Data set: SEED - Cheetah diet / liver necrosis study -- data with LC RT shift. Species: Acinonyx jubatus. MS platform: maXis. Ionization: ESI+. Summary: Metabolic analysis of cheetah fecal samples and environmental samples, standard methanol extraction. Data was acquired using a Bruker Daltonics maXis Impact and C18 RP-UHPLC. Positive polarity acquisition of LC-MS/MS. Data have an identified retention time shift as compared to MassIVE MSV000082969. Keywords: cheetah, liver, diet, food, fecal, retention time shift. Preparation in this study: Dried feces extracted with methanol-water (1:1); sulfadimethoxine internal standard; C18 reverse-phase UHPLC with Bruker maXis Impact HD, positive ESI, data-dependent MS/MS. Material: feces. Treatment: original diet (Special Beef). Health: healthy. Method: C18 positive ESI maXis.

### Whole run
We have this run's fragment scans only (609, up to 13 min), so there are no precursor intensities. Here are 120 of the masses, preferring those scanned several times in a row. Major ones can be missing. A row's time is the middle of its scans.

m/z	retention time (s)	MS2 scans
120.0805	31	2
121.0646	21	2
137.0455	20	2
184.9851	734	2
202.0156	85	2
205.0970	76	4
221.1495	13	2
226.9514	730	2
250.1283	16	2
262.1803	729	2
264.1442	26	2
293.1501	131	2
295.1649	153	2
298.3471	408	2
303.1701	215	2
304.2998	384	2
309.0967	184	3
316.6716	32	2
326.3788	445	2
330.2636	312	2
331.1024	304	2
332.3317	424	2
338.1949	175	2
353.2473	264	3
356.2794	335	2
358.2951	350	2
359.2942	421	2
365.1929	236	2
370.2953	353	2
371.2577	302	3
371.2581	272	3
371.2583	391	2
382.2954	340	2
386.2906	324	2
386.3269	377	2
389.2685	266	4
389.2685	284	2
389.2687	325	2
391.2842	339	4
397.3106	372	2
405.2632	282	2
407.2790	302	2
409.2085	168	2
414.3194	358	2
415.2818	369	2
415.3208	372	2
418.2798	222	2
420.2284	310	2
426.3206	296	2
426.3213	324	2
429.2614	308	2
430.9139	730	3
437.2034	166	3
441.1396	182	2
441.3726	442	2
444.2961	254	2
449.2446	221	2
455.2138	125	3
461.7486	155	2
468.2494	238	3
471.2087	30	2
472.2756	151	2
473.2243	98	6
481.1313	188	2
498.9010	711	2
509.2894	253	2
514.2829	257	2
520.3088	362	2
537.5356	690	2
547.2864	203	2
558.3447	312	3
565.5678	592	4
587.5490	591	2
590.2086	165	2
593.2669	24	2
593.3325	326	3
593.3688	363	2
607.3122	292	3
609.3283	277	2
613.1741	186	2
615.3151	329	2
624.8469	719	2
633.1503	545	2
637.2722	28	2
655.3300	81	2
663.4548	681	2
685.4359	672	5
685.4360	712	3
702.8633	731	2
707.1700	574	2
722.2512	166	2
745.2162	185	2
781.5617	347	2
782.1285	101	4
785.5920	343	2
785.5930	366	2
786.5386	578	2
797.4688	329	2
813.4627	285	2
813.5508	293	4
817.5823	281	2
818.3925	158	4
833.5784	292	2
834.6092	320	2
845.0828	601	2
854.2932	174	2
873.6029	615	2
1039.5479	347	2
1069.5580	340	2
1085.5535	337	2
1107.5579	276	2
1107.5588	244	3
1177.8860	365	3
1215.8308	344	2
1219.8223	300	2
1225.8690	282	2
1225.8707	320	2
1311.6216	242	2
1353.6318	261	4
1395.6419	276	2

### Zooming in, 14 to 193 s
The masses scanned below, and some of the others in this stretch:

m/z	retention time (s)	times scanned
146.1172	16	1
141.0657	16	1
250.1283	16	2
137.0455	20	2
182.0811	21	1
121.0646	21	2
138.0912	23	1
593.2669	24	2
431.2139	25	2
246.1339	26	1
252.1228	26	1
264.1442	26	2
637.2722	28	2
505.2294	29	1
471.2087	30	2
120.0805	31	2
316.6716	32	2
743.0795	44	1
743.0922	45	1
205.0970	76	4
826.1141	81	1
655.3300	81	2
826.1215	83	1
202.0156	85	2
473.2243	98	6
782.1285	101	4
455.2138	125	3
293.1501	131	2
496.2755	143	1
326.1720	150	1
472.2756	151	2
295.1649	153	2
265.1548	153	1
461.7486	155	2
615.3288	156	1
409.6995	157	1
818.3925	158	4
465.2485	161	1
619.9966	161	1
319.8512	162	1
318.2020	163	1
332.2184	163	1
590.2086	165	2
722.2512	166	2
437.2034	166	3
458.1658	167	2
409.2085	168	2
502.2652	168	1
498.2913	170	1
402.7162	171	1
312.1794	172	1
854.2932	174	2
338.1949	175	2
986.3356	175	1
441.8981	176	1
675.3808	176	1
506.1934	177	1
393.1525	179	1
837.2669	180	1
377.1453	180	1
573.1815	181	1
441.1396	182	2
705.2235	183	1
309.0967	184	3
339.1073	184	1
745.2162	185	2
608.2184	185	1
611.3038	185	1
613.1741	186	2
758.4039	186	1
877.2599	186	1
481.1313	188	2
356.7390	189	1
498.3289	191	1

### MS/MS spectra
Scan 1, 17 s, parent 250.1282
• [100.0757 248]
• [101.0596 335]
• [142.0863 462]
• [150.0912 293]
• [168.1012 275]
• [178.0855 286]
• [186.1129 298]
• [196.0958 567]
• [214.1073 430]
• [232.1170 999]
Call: C10H20NO6+; most likely C10H19NO6 as [M+H]+. No structure assigned.
Ranked candidates for C10H19NO6 [M+H]+: O=C(O)CCCCNCC1(O)OCC(O)C1O (15%) | O=C(O)CCCCNCC(=O)C(O)C(O)CO (in silico) (8%) | something else (77%)
Annotated peaks: 232.1170 C10H18NO5+ | 214.1073 C10H16NO4+ | 196.0958 C10H14NO3+ | 186.1129 C9H16NO3+ | 178.0855 C10H12NO2+ | 168.1012 C9H14NO2+ | 150.0912 C9H12NO+ | 142.0863 C7H12NO2+ | 101.0596 C5H9O2+ | 100.0757 C5H10NO+

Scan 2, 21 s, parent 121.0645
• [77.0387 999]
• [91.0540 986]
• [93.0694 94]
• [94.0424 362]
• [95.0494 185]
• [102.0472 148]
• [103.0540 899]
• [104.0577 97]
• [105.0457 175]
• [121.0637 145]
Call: Composition C8H9O+; not identified further.
Annotated peaks: 121.0637 C8H9O+ (precursor) | 103.0540 C8H7+ | 102.0472 C8H6+• | 95.0494 C6H7O+ | 93.0694 C7H9+ | 91.0540 C7H7+ | 77.0387 C6H5+

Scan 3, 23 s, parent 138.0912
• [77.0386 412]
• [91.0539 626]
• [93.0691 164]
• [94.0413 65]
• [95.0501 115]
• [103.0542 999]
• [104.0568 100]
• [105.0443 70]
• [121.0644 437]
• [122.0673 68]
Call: Tyramine, C8H11NO, [M+H]+, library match (level 2). SMILES NCCc1ccc(O)cc1.
Annotated peaks: 121.0644 C8H9O+ | 103.0542 C8H7+ | 93.0691 C7H9+ | 91.0539 C7H7+ benzyl/tropylium | 77.0386 C6H5+ phenyl

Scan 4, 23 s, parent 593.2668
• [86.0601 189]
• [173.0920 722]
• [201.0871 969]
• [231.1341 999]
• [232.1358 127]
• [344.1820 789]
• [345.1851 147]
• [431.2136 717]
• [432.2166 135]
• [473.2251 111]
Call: C24H41N4O13+; most likely C24H40N4O13 as [M+H]+. No structure assigned.
Ranked candidates for C24H40N4O13 [M+H]+: CC(C)C(NC(=O)C1CC(O)CN1C(=O)C1CC(O)CN1C(=O)C(N)COC1OC(CO)C(O)C(O)C1O)C(=O)O (in silico) (14%) | something else (86%)
Annotated peaks: 431.2136 C18H31N4O8+ | 344.1820 C15H26N3O6+ | 231.1341 C10H19N2O4+ | 201.0871 C8H13N2O4+ | 173.0920 C7H13N2O3+ | 86.0601 C4H8NO+

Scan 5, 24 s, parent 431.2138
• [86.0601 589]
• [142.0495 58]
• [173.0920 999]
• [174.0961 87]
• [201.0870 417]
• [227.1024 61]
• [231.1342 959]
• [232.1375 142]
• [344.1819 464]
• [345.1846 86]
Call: C18H31N4O8+; most likely C18H30N4O8 as [M+H]+. No structure assigned.
Ranked candidates for C18H30N4O8 [M+H]+: CC(C)C(NC(=O)C1CC(O)CN1C(=O)C1CC(O)CN1C(=O)C(N)CO)C(=O)O (in silico) (20%) | something else (80%)
Annotated peaks: 344.1819 C15H26N3O6+ | 231.1342 C10H19N2O4+ | 227.1024 C10H15N2O4+ | 201.0870 C8H13N2O4+ | 173.0920 C7H13N2O3+ | 142.0495 C6H8NO3+ | 86.0601 C4H8NO+

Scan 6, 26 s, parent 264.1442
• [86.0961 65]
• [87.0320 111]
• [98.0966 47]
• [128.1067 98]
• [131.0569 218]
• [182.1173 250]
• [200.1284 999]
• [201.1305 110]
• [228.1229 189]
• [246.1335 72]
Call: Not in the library, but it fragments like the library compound (CC(C)(C)C(N)C(=O)OCC(=O)C(O)C(O)C(O)CO) offset by -30.0106 = -CH2O. So [M+H]+ of C11H21NO6. The formula is firmer than the structure.
Annotated peaks: 246.1335 C11H20NO5+ | 228.1229 C11H18NO4+ | 200.1284 C10H18NO3+ | 182.1173 C10H16NO2+ | 128.1067 C7H14NO+ | 98.0966 C6H12N+ | 86.0961 C5H12N+

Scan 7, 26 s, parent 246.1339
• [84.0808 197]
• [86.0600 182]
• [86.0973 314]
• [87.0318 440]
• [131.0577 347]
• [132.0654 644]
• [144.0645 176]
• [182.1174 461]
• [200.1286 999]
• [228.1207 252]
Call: Appears at about the same time as scan 6, and the two masses fit one molecule, C11H21NO6, as [M+H]+ there and [M+H-H2O]+ here. So this ion is probably C11H20NO5+.
Annotated peaks: 200.1286 C10H18NO3+ | 182.1174 C10H16NO2+ | 144.0645 C6H10NO3+ | 132.0654 C5H10NO3+ | 86.0973 C5H12N+ | 86.0600 C4H8NO+ | 84.0808 C5H10N+

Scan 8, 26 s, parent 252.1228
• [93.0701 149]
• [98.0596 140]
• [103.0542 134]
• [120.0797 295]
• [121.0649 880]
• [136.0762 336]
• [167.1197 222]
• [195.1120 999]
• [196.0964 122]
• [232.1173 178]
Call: C13H18NO4+; most likely C13H17NO4 as [M+H]+. No structure assigned.
Annotated peaks: 196.0964 C10H14NO3+ | 136.0762 C8H10NO+ | 121.0649 C8H9O+ | 120.0797 C8H10N+ | 103.0542 C8H7+ | 98.0596 C5H8NO+ | 93.0701 C7H9+

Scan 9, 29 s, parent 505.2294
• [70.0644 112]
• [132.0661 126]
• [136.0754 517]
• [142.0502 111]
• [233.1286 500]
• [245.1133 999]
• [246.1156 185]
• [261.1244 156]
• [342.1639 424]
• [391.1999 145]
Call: C24H33N4O8+; most likely C24H32N4O8 as [M+H]+. No structure assigned.
Ranked candidates for C24H32N4O8 [M+H]+: NC(Cc1ccc(O)cc1)C(=O)N1CCCC1C(=O)N1CC(O)CC1C(=O)N1CC(O)CC1C(=O)O (in silico) (17%) | something else (83%)
Annotated peaks: 391.1999 C21H29NO6+• | 245.1133 C10H17N2O5+ | 233.1286 C13H17N2O2+ | 142.0502 C6H8NO3+ | 136.0754 C8H10NO+ | 132.0661 C5H10NO3+ | 70.0644 C4H8N+

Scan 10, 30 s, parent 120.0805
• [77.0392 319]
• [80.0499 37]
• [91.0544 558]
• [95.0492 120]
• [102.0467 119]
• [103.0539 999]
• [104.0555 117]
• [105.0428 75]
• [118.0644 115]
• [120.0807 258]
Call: Composition C8H10N+; not identified further.
Annotated peaks: 120.0807 C8H10N+ (precursor) | 103.0539 C8H7+ | 102.0467 C8H6+• | 91.0544 C7H7+ | 77.0392 C6H5+

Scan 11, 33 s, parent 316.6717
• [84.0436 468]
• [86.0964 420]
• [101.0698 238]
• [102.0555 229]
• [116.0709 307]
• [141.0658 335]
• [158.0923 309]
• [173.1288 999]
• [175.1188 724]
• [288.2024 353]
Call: By mass alone: 116.0709 C5H10NO2+, 86.0964 C5H12N+. Often a marker: 86.0964 (leucine or isoleucine immonium); isomers are possible. No confident formula. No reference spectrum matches.

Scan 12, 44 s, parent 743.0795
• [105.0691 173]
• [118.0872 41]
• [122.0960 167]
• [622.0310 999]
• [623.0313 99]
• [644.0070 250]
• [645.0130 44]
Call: C24H20FN8O19+ fits the precursor's mass; [M+H]+ of C24H19FN8O19. Structure not assigned.
Annotated peaks: 122.0960 C8H12N+ | 105.0691 C8H9+

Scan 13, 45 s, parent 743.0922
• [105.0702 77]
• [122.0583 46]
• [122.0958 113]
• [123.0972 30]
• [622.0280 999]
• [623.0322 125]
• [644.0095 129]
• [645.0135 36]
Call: By mass alone: 122.0958 C8H12N+, 105.0702 C8H9+. No confident formula. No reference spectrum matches.

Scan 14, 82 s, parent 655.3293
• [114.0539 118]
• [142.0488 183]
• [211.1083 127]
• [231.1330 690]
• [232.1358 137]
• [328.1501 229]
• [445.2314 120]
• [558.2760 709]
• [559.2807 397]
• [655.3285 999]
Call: C29H47N6O11+; most likely C29H46N6O11 as [M+H]+. No structure assigned.
Ranked candidates for C29H46N6O11 [M+H]+: CC(C)C(NC(=O)C1CC(O)CN1C(=O)C(NC(=O)C1CC(O)CN1C(=O)C1CC(O)CN1C(=O)C1CCCN1)C(C)O)C(=O)O (in silico) (16%) | something else (84%)
Annotated peaks: 655.3285 C29H47N6O11+ (precursor) | 558.2760 C24H40N5O10+ | 328.1501 C14H22N3O6+ | 231.1330 C10H19N2O4+ | 211.1083 C10H15N2O3+ | 142.0488 C6H8NO3+

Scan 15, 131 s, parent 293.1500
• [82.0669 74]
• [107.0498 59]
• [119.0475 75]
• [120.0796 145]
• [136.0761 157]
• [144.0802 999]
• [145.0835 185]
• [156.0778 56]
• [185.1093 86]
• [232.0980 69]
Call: Candidate ion formulas, none certain: C15H21N2O4+, score 0.63. The first would be C15H20N2O4 as [M+H]+. Assuming C15H21N2O4+: fragments: 144.0802 C10H10N+, 136.0761 C8H10NO+, 120.0796 C8H10N+, 107.0498 C7H7O+. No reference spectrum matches.

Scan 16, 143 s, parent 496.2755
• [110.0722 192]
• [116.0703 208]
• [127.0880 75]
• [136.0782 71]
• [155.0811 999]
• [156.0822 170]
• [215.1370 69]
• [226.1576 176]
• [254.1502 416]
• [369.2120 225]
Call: By mass alone: 155.0811 C7H11N2O2+, 116.0703 C5H10NO2+. No confident formula. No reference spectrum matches.

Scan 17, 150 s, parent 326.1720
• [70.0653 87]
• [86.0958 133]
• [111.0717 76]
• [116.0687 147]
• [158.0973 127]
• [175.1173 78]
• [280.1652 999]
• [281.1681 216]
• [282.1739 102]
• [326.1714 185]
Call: Tentative composition C15H24N3O5+. This scan alone may not settle the call.
Ranked candidates for C15H23N3O5 [M+H]+: O=C(O)CCCCCCCC(=O)NC(Cc1cnc[nH]1)C(=O)O (in silico) (11%) | something else (89%)
Annotated peaks: 326.1714 C15H24N3O5+ (precursor) | 280.1652 C14H22N3O3+ | 86.0958 C5H12N+ | 70.0653 C4H8N+

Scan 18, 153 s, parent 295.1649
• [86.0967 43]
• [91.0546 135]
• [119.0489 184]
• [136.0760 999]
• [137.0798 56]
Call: [M+H]+ of C15H22N2O4: H-Tyr-Leu-OH, CC(C)CC(NC(=O)C(N)Cc1ccc(O)cc1)C(=O)O, or an isomer much like it. Class: Carboxylic acids and derivatives.
Ranked candidates for C15H22N2O4 [M+H]+: H-Tyr-Leu-OH, CC(C)CC(NC(=O)C(N)Cc1ccc(O)cc1)C(=O)O (40%) | H-Tyr-Ile-OH, CCC(C)C(NC(=O)C(N)Cc1ccc(O)cc1)C(=O)O (9%) | something else (51%)
Annotated peaks: 136.0760 C8H10NO+ | 119.0489 C8H7O+ | 91.0546 C7H7+ | 86.0967 C5H12N+

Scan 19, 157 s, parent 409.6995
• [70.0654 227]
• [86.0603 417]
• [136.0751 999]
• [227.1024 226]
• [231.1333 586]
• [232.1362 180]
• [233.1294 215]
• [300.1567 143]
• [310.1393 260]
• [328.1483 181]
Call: By mass alone: 86.0603 C4H8NO+, 70.0654 C4H8N+. Often a marker: 70.0654 (proline immonium); isomers are possible. No confident formula. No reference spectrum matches.

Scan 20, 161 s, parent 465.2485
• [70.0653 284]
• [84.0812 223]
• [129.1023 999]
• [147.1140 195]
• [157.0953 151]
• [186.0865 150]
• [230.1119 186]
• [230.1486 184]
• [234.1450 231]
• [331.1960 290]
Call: By mass alone: 129.1023 C6H13N2O+, 84.0812 C5H10N+, 70.0653 C4H8N+. Often a marker: 84.0812 (lysine or pipecolate immonium), 70.0653 (proline immonium); isomers are possible. No confident formula. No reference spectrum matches.

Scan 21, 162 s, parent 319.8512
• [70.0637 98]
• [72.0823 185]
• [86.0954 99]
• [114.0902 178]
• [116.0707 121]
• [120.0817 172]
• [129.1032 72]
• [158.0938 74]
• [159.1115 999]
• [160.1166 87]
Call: By mass alone: 116.0707 C5H10NO2+. No confident formula. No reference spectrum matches.

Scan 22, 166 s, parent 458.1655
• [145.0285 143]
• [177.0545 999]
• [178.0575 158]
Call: Composition C20H28NO11+; not identified further.
Annotated peaks: 177.0545 C10H9O3+ | 145.0285 C9H5O2+

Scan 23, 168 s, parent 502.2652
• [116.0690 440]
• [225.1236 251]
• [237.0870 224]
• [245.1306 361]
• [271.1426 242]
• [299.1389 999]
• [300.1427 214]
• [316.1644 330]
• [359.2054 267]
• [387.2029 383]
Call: Tentative composition C25H36N5O6+.
Annotated peaks: 387.2029 C20H27N4O4+ | 359.2054 C16H29N3O6+• | 316.1644 C17H22N3O3+ | 299.1389 C17H19N2O3+ | 271.1426 C14H17N5O+• | 237.0870 C11H13N2O4+ | 225.1236 C11H17N2O3+

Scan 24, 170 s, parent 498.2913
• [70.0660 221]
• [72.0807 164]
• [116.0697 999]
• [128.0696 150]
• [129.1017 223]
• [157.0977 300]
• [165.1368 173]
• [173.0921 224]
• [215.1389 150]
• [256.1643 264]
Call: Tentative composition C23H40N5O7+. This ion alone may not settle the call.
Annotated peaks: 256.1643 C12H22N3O3+ | 215.1389 C10H19N2O3+ | 173.0921 C7H13N2O3+ | 157.0977 C7H13N2O2+ | 129.1017 C6H13N2O+ | 128.0696 C6H10NO2+ | 116.0697 C5H10NO2+ | 72.0807 C4H10N+ | 70.0660 C4H8N+

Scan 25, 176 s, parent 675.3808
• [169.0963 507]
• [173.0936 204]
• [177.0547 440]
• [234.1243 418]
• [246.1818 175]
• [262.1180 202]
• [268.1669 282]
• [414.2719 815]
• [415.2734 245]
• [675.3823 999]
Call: C32H51N8O8+; most likely C32H50N8O8 as [M+H]+. No structure assigned.
Ranked candidates for C32H50N8O8 [M+H]+: CC(NC(=O)C1CCCN1C(=O)C(Cc1ccccc1)NC(=O)C(N)CC(N)=O)C(=O)NC(C(=O)NC(CCCCN)C(=O)O)C(C)C (in silico) (22%) | something else (78%)
Annotated peaks: 675.3823 C32H51N8O8+ (precursor) | 268.1669 C15H24O4+• | 262.1180 C13H16N3O3+ | 246.1818 C11H24N3O3+ | 234.1243 C12H16N3O2+ | 177.0547 C10H9O3+ | 173.0936 C10H11N3+• | 169.0963 C8H13N2O2+

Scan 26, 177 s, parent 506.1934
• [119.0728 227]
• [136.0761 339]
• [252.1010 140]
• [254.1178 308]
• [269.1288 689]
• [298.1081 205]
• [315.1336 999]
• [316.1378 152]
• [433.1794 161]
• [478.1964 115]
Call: C27H28N3O7+; most likely C27H27N3O7 as [M+H]+. No structure assigned. Class: Carboxylic acids and derivatives.
Ranked candidates for C27H27N3O7 [M+H]+: NC1Cc2ccc(O)c(c2)Oc2ccc(cc2)CC(C(=O)O)NC(=O)C(Cc2ccc(O)cc2)NC1=O (in silico) (14%) | NC1Cc2ccc(cc2)Oc2cc(ccc2O)CC(C(=O)O)N=C(O)C(Cc2ccc(O)cc2)N=C1O (in silico) (3%) | something else (83%)
Annotated peaks: 478.1964 C26H28N3O6+ | 315.1336 C17H19N2O4+ | 298.1081 C17H16NO4+ | 269.1288 C16H17N2O2+ | 254.1178 C16H16NO2+ | 252.1010 C16H14NO2+ | 136.0761 C8H10NO+ | 119.0728 C8H9N+•

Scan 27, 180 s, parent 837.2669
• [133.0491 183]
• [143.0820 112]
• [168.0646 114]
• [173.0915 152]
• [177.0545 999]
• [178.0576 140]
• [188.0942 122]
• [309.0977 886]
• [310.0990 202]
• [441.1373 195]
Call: Tentative composition C35H49O23+.

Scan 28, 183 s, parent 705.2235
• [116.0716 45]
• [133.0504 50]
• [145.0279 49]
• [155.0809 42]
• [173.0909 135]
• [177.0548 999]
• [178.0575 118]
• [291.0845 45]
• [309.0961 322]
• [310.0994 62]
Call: By mass alone: 133.0504 C6H5N4+. Candidate ion formulas, none certain: C31H36F2N6O9P+, score 0.87. The first would be C31H35F2N6O9P as [M+H]+. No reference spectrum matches.

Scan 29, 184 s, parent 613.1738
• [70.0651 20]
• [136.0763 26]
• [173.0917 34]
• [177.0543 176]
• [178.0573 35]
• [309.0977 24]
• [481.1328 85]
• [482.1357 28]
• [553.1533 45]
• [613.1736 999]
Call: Formula only (level 4): ion C33H22FN8O4+; adduct uncertain.
Annotated peaks: 613.1736 C33H22FN8O4+ (precursor) | 553.1533 C31H18FN8O2+ | 309.0977 C16H13N4O3+ | 177.0543 C10H9O3+ | 70.0651 C4H8N+

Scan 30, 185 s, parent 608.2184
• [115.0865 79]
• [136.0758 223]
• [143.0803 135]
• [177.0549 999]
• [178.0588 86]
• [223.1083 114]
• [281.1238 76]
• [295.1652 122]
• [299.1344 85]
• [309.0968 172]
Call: Tentative composition C25H38NO16+. This ion alone may not settle the call.
Annotated peaks: 309.0968 C15H17O7+ | 299.1344 C11H23O9+ | 281.1238 C11H21O8+ | 177.0549 C10H9O3+

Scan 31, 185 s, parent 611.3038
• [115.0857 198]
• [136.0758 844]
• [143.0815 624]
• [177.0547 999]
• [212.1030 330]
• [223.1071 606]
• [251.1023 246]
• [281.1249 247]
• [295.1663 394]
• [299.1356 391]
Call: C27H43N6O10+; most likely C27H42N6O10 as [M+H]+. No structure assigned.
Ranked candidates for C27H42N6O10 [M+H]+: CC(C)CC(NC(=O)C(Cc1ccc(O)cc1)NC(=O)C(CO)NC(=O)C(CO)NC(=O)C(C)NC(=O)C(C)N)C(=O)O (in silico) (10%) | CCC(C)C(NC(=O)C(Cc1ccc(O)cc1)NC(=O)C(CO)NC(=O)C(CO)NC(=O)C(C)NC(=O)C(C)N)C(=O)O (in silico) (5%) | something else (85%)
Annotated peaks: 295.1663 C16H19N6+ | 281.1249 C12H17N4O4+ | 251.1023 C12H15N2O4+ | 223.1071 C11H15N2O3+ | 212.1030 C9H14N3O3+ | 177.0547 C10H9O3+ | 143.0815 C6H11N2O2+ | 136.0758 C8H10NO+ | 115.0857 C5H11N2O+

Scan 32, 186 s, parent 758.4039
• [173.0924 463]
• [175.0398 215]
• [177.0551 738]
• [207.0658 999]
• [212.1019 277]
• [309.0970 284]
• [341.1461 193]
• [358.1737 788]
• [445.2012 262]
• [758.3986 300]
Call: By mass alone: 173.0924 C7H13N2O3+. No confident formula. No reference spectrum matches.

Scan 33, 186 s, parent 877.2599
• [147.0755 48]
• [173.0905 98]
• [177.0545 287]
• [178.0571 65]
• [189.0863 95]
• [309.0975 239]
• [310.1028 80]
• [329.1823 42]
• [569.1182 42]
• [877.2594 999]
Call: No confident formula. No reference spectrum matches.

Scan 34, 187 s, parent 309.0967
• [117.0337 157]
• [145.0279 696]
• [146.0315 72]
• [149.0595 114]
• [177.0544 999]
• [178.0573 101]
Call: Composition C15H17O7+; not identified further.
Annotated peaks: 177.0544 C10H9O3+ | 149.0595 C9H9O2+ | 145.0279 C9H5O2+ | 117.0337 C8H5O+

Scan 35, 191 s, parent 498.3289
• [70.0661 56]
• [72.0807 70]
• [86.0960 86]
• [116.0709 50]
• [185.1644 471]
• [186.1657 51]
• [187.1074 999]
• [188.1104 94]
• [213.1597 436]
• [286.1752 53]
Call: C24H44N5O6+; most likely C24H43N5O6 as [M+H]+. No structure assigned. Class: Polypeptides.
Annotated peaks: 286.1752 C13H24N3O4+ | 213.1597 C11H21N2O2+ | 187.1074 C8H15N2O3+ | 185.1644 C10H21N2O+ | 116.0709 C5H10NO2+ | 86.0960 C5H12N+ | 72.0807 C4H10N+

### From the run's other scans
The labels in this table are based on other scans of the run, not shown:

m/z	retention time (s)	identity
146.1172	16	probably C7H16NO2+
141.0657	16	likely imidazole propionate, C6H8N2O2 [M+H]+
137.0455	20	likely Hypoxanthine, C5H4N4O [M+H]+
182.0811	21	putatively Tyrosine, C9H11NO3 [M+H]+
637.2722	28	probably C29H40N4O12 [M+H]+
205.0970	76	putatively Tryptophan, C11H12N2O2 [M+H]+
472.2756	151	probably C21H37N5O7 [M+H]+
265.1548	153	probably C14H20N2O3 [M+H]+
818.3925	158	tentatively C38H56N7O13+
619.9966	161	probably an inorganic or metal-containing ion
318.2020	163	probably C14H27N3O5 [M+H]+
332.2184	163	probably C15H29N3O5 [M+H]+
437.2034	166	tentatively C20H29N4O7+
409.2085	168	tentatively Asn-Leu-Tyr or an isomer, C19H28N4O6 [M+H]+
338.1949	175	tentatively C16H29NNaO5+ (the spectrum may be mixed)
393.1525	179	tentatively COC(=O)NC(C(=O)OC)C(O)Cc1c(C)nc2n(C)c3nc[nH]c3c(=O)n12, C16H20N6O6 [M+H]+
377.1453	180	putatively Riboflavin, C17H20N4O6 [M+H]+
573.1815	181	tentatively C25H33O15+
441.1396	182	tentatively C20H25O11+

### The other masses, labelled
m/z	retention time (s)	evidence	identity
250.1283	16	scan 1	probably C10H19NO6 [M+H]+
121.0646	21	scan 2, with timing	probably [M+H-NH3]+ of the molecule that gives 138.0912 (putatively Tyramine)
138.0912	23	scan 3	putatively Tyramine, C8H11NO [M+H]+
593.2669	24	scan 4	probably C24H40N4O13 [M+H]+
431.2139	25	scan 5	probably C18H30N4O8 [M+H]+
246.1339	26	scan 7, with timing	probably [M+H-H2O]+ of the molecule that gives 264.1442 (C11H21NO6)
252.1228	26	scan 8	probably C13H17NO4 [M+H]+
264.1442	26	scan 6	probably C11H21NO6 [M+H]+
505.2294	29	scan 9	probably C24H32N4O8 [M+H]+
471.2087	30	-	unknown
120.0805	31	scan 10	C8H10N+
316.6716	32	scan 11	unknown
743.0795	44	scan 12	probably C24H19FN8O19 [M+H]+
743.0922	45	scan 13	unknown
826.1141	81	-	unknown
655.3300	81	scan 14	probably C29H46N6O11 [M+H]+
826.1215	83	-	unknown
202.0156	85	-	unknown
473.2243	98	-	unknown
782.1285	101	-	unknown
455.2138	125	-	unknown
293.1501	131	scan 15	unknown
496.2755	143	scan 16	unknown
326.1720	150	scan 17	tentatively C15H24N3O5+
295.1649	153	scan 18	H-Tyr-Leu-OH or an isomer, C15H22N2O4 [M+H]+
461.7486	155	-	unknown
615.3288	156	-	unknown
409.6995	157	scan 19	unknown
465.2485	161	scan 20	unknown
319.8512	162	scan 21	unknown
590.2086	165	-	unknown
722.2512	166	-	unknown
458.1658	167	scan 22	C20H28NO11+
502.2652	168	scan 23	tentatively C25H36N5O6+
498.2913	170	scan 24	tentatively C23H40N5O7+
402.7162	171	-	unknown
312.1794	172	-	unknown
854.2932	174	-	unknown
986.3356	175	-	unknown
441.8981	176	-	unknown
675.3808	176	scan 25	probably C32H50N8O8 [M+H]+
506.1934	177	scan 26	probably C27H27N3O7 [M+H]+
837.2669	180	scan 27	tentatively C35H49O23+
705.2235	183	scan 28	unknown
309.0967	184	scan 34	C15H17O7+
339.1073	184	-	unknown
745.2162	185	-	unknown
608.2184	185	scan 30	tentatively C25H38NO16+
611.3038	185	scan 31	probably C27H42N6O10 [M+H]+
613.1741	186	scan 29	C33H22FN8O4+
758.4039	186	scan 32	unknown
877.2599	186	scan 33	unknown
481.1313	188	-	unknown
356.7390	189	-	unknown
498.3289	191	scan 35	probably C24H43N5O6 [M+H]+

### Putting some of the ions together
- At 23 s, 2 masses probably come from one molecule, putatively Tyramine (C8H11NO): 138.0912 [M+H]+ and 121.0646 [M+H-NH3]+.
- At 26 s, 2 masses probably come from one molecule, C11H21NO6: 264.1442 [M+H]+ and 246.1339 [M+H-H2O]+.